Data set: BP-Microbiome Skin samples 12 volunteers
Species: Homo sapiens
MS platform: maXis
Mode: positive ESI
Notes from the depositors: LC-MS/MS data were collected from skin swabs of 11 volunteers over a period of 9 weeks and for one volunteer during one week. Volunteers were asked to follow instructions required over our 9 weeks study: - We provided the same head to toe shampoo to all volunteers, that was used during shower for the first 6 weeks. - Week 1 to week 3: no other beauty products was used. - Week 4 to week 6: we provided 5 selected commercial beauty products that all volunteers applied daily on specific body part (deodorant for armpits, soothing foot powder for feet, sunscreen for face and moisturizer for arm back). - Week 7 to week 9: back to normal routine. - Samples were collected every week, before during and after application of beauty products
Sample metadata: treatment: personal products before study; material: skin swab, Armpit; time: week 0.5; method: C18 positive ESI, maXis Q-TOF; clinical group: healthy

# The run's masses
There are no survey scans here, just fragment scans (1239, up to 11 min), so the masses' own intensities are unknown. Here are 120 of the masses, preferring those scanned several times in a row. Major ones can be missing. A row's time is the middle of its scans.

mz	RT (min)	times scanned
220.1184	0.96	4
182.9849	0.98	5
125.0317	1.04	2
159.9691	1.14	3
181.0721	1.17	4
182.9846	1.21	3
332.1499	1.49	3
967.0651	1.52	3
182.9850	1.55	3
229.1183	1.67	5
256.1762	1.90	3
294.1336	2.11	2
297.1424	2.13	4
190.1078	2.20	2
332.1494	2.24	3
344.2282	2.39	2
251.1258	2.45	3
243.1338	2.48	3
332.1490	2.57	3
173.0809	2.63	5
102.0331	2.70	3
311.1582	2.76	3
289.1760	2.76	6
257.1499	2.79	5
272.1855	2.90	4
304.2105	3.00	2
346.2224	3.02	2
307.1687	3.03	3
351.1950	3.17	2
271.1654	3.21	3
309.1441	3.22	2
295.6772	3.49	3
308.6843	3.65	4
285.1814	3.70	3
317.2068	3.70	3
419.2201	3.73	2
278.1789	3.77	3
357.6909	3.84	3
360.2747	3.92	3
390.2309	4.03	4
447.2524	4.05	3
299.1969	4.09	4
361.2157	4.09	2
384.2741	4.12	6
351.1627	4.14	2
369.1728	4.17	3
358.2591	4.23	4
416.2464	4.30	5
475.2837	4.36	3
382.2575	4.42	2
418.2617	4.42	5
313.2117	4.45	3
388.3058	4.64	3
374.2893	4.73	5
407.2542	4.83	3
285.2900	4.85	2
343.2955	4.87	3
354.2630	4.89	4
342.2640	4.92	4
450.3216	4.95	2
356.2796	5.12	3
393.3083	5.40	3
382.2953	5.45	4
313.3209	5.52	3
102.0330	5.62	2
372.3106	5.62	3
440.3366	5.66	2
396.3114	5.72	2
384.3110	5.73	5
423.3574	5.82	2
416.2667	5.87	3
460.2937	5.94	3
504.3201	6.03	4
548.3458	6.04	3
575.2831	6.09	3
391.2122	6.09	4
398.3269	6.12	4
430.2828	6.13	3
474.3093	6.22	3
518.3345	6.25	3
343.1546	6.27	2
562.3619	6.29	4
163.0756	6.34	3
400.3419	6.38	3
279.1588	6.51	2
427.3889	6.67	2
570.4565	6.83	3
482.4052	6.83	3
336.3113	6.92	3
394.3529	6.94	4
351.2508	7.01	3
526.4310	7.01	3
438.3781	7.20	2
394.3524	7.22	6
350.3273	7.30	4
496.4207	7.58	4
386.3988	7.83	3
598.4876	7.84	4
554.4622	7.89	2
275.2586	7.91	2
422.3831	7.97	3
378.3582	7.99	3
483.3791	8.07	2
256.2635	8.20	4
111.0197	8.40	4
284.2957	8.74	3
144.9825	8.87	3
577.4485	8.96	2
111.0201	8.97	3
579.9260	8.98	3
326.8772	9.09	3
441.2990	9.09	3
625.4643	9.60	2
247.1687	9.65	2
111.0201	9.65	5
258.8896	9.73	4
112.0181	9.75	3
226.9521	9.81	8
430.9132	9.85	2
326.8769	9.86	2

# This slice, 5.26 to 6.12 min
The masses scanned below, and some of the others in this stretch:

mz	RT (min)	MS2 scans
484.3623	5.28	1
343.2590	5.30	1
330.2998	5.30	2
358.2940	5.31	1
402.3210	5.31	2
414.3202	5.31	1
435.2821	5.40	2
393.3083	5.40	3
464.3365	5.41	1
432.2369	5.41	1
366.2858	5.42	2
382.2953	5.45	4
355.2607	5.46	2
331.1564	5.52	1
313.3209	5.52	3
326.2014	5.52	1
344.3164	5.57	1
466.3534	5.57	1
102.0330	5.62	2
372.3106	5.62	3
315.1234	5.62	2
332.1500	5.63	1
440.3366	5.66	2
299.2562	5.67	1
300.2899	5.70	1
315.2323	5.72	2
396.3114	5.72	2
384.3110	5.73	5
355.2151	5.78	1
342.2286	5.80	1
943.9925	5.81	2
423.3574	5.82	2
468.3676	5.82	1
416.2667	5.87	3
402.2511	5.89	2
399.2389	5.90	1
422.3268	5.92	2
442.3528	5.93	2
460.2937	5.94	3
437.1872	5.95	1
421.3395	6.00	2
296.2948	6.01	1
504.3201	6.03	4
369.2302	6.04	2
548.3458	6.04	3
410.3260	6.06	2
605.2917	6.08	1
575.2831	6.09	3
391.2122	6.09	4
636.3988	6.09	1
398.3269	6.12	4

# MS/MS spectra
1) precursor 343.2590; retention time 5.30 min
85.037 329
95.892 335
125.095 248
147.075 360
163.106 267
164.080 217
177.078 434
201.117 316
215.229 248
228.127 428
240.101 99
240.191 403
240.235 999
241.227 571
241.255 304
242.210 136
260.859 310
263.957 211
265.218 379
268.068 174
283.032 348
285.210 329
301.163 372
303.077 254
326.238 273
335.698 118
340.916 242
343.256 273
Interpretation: Ion formula probably C18H35N2O4+. A better scan would help confirm this. Much of the strong signal is not assigned to this ion.

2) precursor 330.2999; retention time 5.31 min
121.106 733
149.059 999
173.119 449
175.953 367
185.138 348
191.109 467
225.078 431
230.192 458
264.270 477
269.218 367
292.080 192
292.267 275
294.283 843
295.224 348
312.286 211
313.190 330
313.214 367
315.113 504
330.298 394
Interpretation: Ion formula probably C19H40NO3+. Much of the strong signal is not assigned to this ion.

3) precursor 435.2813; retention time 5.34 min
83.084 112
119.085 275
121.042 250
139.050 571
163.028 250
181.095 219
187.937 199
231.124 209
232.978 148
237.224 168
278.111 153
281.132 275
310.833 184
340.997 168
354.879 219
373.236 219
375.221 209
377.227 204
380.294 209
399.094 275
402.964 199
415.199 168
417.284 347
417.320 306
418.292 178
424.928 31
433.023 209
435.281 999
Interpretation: Ion formula probably C24H39N2O5+. A better scan would help confirm this. Much of the strong signal is not assigned to this ion.

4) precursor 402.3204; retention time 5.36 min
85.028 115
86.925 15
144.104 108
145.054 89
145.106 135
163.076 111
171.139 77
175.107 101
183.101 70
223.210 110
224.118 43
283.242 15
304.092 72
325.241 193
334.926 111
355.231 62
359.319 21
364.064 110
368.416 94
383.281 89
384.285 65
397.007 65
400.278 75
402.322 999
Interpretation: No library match. No formula scored well. Low-mass fragments fit 171.139 C10H19O2+, 85.028 C4H5O2+.

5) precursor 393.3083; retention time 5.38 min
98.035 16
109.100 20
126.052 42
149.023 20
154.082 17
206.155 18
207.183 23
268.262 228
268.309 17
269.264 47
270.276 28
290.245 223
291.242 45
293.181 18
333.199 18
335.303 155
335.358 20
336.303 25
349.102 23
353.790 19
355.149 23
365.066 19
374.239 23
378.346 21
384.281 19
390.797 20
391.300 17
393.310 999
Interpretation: Ion formula probably C21H42N2NaO3+.
Peaks: 393.310: precursor; 293.181: C14H26N2NaO3+; 270.276: C17H36NO+; 268.262: C17H34NO+; 207.183: C11H24N2Na+; 206.155: C13H20NO+; 126.052: C4H9NNaO2+
Possible structures for C21H42N2O3 [M+Na]+ (probability): Myristamidopropyl betaine, CCCCCCCCCCCCCC(=O)NCCC[N+](C)(C)CC(=O)[O-]: 47%; other: 53%

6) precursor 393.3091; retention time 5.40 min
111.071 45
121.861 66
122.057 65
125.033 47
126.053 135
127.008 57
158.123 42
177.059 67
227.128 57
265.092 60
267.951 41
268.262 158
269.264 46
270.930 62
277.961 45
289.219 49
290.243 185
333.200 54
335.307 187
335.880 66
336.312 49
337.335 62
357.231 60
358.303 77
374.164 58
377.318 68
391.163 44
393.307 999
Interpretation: Ion formula probably C21H42N2NaO3+. This ion alone may not settle the call.

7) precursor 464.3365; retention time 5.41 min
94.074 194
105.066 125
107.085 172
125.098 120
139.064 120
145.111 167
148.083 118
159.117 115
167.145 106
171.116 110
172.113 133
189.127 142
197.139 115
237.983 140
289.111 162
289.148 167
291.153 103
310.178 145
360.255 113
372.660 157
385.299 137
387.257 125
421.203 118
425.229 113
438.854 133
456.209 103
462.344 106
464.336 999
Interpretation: Ion formula probably C27H46NO5+. A better scan would help confirm this.

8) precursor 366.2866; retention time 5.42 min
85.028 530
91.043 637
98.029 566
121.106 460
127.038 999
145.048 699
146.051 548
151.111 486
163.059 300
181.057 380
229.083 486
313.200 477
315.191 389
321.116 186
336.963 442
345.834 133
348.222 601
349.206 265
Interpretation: Ion formula probably C18H40NO6+. Much of the strong signal is not assigned to this ion.

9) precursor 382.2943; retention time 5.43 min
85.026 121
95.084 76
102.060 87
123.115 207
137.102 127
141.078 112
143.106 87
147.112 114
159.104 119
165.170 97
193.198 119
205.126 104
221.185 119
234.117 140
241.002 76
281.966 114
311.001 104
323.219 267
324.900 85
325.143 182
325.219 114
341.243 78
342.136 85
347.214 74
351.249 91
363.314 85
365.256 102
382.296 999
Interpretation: Ion formula probably C22H40NO4+.

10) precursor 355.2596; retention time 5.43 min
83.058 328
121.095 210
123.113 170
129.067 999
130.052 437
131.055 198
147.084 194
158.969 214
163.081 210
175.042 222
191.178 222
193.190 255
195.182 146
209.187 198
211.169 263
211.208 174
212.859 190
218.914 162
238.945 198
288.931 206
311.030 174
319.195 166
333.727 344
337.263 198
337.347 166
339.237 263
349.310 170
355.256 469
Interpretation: The ion is C19H35N2O4+. A better scan would help confirm this. Much of the strong signal is not assigned to this ion.

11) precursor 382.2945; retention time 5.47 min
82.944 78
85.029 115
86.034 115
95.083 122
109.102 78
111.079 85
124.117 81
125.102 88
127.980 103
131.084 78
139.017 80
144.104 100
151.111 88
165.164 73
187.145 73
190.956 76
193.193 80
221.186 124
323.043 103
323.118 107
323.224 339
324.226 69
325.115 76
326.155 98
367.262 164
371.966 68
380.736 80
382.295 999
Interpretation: Ion formula probably C22H40NO4+.

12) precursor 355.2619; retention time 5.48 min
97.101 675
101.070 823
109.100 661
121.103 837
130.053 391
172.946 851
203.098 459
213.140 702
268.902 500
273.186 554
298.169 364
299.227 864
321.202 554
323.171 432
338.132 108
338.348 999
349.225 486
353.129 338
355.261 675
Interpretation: Ion formula probably C19H35N2O4+. A better scan would help confirm this. Much of the strong signal is not assigned to this ion.

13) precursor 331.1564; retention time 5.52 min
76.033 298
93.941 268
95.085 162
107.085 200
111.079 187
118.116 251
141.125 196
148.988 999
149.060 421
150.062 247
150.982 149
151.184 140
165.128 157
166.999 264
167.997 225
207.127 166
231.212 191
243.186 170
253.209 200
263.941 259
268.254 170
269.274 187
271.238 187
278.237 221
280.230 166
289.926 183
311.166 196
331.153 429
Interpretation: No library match. No formula scored well. Low-mass fragments fit 165.128 C11H17O+, 95.085 C7H11+.

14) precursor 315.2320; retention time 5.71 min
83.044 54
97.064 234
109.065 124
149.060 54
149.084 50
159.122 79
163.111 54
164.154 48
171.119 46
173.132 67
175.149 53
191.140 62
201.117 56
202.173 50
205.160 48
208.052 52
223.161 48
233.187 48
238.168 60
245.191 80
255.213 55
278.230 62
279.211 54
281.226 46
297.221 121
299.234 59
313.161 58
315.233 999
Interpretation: The ion is C21H31O2+.

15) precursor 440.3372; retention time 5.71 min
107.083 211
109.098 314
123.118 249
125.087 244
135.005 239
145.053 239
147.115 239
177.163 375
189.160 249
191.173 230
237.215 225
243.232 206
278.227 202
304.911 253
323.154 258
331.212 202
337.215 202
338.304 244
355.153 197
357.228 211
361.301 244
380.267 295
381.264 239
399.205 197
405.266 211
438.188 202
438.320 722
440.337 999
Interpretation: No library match. No formula scored well. Neutral losses: C3H9N to 381.264. Low-mass fragments fit 123.118 C9H15+.

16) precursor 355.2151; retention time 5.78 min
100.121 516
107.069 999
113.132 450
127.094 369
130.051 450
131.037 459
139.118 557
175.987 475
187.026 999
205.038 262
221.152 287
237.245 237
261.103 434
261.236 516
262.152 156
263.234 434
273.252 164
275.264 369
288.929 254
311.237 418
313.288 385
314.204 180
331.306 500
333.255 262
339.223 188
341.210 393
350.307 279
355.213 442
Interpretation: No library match. No formula scored well. Low-mass fragments fit 113.132 C8H17+, 107.069 C4H11O3+.

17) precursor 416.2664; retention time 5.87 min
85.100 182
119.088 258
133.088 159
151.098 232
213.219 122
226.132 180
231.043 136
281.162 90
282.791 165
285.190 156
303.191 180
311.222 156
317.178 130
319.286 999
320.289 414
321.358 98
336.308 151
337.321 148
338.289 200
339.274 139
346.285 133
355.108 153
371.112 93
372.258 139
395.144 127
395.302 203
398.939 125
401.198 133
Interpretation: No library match. No formula scored well. Neutral losses: SO3 to 336.308. Low-mass fragments fit 85.100 C6H13+.

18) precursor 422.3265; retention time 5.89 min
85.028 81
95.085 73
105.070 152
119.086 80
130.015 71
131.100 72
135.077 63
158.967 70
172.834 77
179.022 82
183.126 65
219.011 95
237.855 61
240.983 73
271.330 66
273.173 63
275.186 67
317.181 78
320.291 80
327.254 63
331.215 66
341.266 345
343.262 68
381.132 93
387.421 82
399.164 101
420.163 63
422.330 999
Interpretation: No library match. Candidate ion formulas, none certain: C25H44NO4+ 0.39. Low-mass fragments fit 119.086 C9H11+, 105.070 C8H9+, 95.085 C7H11+, 85.028 C4H5O2+.

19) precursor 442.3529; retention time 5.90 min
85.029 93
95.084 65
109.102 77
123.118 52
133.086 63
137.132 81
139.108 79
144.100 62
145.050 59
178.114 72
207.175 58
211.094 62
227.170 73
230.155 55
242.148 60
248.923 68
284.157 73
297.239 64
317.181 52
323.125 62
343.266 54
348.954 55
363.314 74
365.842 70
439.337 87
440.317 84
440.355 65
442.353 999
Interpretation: Ion formula probably C25H48NO5+.

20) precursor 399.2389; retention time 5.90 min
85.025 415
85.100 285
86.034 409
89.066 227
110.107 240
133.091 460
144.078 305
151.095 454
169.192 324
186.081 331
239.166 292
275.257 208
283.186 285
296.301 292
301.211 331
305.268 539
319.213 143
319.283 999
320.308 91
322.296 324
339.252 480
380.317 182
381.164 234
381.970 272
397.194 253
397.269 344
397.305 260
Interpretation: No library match. No formula scored well. Neutral losses: SO3 to 319.283. Low-mass fragments fit 85.100 C6H13+.

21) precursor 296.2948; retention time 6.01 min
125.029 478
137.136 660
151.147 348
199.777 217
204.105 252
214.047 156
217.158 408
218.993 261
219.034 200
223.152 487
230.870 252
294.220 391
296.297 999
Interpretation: Ion formula probably C19H38NO+. A better scan would help confirm this. Much of the strong signal is not assigned to this ion.

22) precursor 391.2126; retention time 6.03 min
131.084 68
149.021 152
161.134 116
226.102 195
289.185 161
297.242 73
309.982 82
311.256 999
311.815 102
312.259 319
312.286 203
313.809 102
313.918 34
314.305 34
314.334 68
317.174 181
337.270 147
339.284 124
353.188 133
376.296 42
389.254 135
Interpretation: Ion formula probably C17H36NaO6S+. A better scan would help confirm this.
Peaks: 317.174: C14H30NaO4S+ (C3H6O2 lost); 311.256: C17H36NaO3+ (SO3 lost); 297.242: C16H34NaO3+ (CH2O3S lost); 289.185: C15H29O3S+; 161.134: C9H21S+
Possible structures for C17H36O6S [M+Na]+ (probability): 2-(2-tridecoxyethoxy)ethyl hydrogen sulfate, CCCCCCCCCCCCCOCCOCCOS(=O)(=O)O: 26%; other: 74%

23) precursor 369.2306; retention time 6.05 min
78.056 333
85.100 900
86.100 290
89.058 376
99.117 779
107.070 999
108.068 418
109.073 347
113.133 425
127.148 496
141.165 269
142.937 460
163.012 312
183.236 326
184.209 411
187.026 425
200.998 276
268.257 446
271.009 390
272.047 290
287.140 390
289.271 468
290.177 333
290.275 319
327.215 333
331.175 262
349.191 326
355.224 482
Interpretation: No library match. No formula scored well. Neutral losses: SO3 to 289.271. Low-mass fragments fit 141.165 C10H21+, 127.148 C9H19+, 113.133 C8H17+, 107.070 C4H11O3+, 99.117 C7H15+, 89.058 C4H9O2+, 85.100 C6H13+, 78.056 C2H8NO2+. Possible markers: 89.058 (polyethylene glycol unit).

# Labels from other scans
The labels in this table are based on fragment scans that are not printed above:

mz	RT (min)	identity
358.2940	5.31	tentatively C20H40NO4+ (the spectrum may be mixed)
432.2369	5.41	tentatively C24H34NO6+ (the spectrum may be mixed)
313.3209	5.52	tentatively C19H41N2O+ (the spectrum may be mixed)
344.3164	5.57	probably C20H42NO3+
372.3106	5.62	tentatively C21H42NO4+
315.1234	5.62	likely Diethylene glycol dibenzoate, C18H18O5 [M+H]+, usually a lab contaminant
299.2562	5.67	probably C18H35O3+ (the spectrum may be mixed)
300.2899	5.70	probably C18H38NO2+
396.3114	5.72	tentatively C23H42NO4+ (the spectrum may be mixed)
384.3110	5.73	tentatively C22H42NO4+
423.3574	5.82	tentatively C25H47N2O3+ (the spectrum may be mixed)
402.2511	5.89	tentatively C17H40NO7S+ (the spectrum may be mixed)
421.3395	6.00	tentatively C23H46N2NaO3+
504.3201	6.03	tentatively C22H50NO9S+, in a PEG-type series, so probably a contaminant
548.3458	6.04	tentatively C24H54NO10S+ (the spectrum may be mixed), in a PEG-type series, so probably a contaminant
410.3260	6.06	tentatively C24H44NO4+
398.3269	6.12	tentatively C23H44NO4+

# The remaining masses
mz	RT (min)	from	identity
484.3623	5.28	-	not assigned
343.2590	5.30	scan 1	tentatively C18H35N2O4+ (the spectrum may be mixed)
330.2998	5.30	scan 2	tentatively C19H40NO3+ (the spectrum may be mixed)
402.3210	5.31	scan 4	not assigned
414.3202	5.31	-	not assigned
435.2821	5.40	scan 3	tentatively C24H39N2O5+ (the spectrum may be mixed)
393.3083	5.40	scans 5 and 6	tentatively C21H42N2NaO3+
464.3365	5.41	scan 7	tentatively C27H46NO5+
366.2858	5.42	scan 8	tentatively C18H40NO6+ (the spectrum may be mixed)
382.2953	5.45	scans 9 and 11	tentatively C22H40NO4+
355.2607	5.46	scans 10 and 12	probably C19H35N2O4+ (the spectrum may be mixed)
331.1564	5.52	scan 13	not assigned
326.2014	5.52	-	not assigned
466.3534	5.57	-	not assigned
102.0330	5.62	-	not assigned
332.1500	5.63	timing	probably [M+NH4]+ of the molecule that gives 315.1234 (likely Diethylene glycol dibenzoate), usually a lab contaminant
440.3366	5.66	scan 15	not assigned
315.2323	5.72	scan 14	probably C21H31O2+
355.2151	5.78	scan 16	not assigned
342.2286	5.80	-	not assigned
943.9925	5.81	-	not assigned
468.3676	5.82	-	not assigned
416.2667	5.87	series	probably an ethoxylated polymer, one of a series 44.026 Da apart in neutral mass
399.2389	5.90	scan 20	not assigned
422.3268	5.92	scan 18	not assigned
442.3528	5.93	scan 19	tentatively C25H48NO5+
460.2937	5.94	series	probably an ethoxylated polymer, one of a series 44.026 Da apart in neutral mass
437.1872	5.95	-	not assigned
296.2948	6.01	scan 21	tentatively C19H38NO+ (the spectrum may be mixed)
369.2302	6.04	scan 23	not assigned
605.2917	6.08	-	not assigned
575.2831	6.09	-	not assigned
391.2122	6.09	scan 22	tentatively C17H36NaO6S+
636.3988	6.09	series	probably an ethoxylated polymer, one of a series 44.026 Da apart in neutral mass

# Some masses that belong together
- At 5.62 min, 2 masses probably come from one molecule, likely Diethylene glycol dibenzoate (C18H18O5), usually a lab contaminant: 315.1234 [M+H]+ and 332.1500 [M+NH4]+.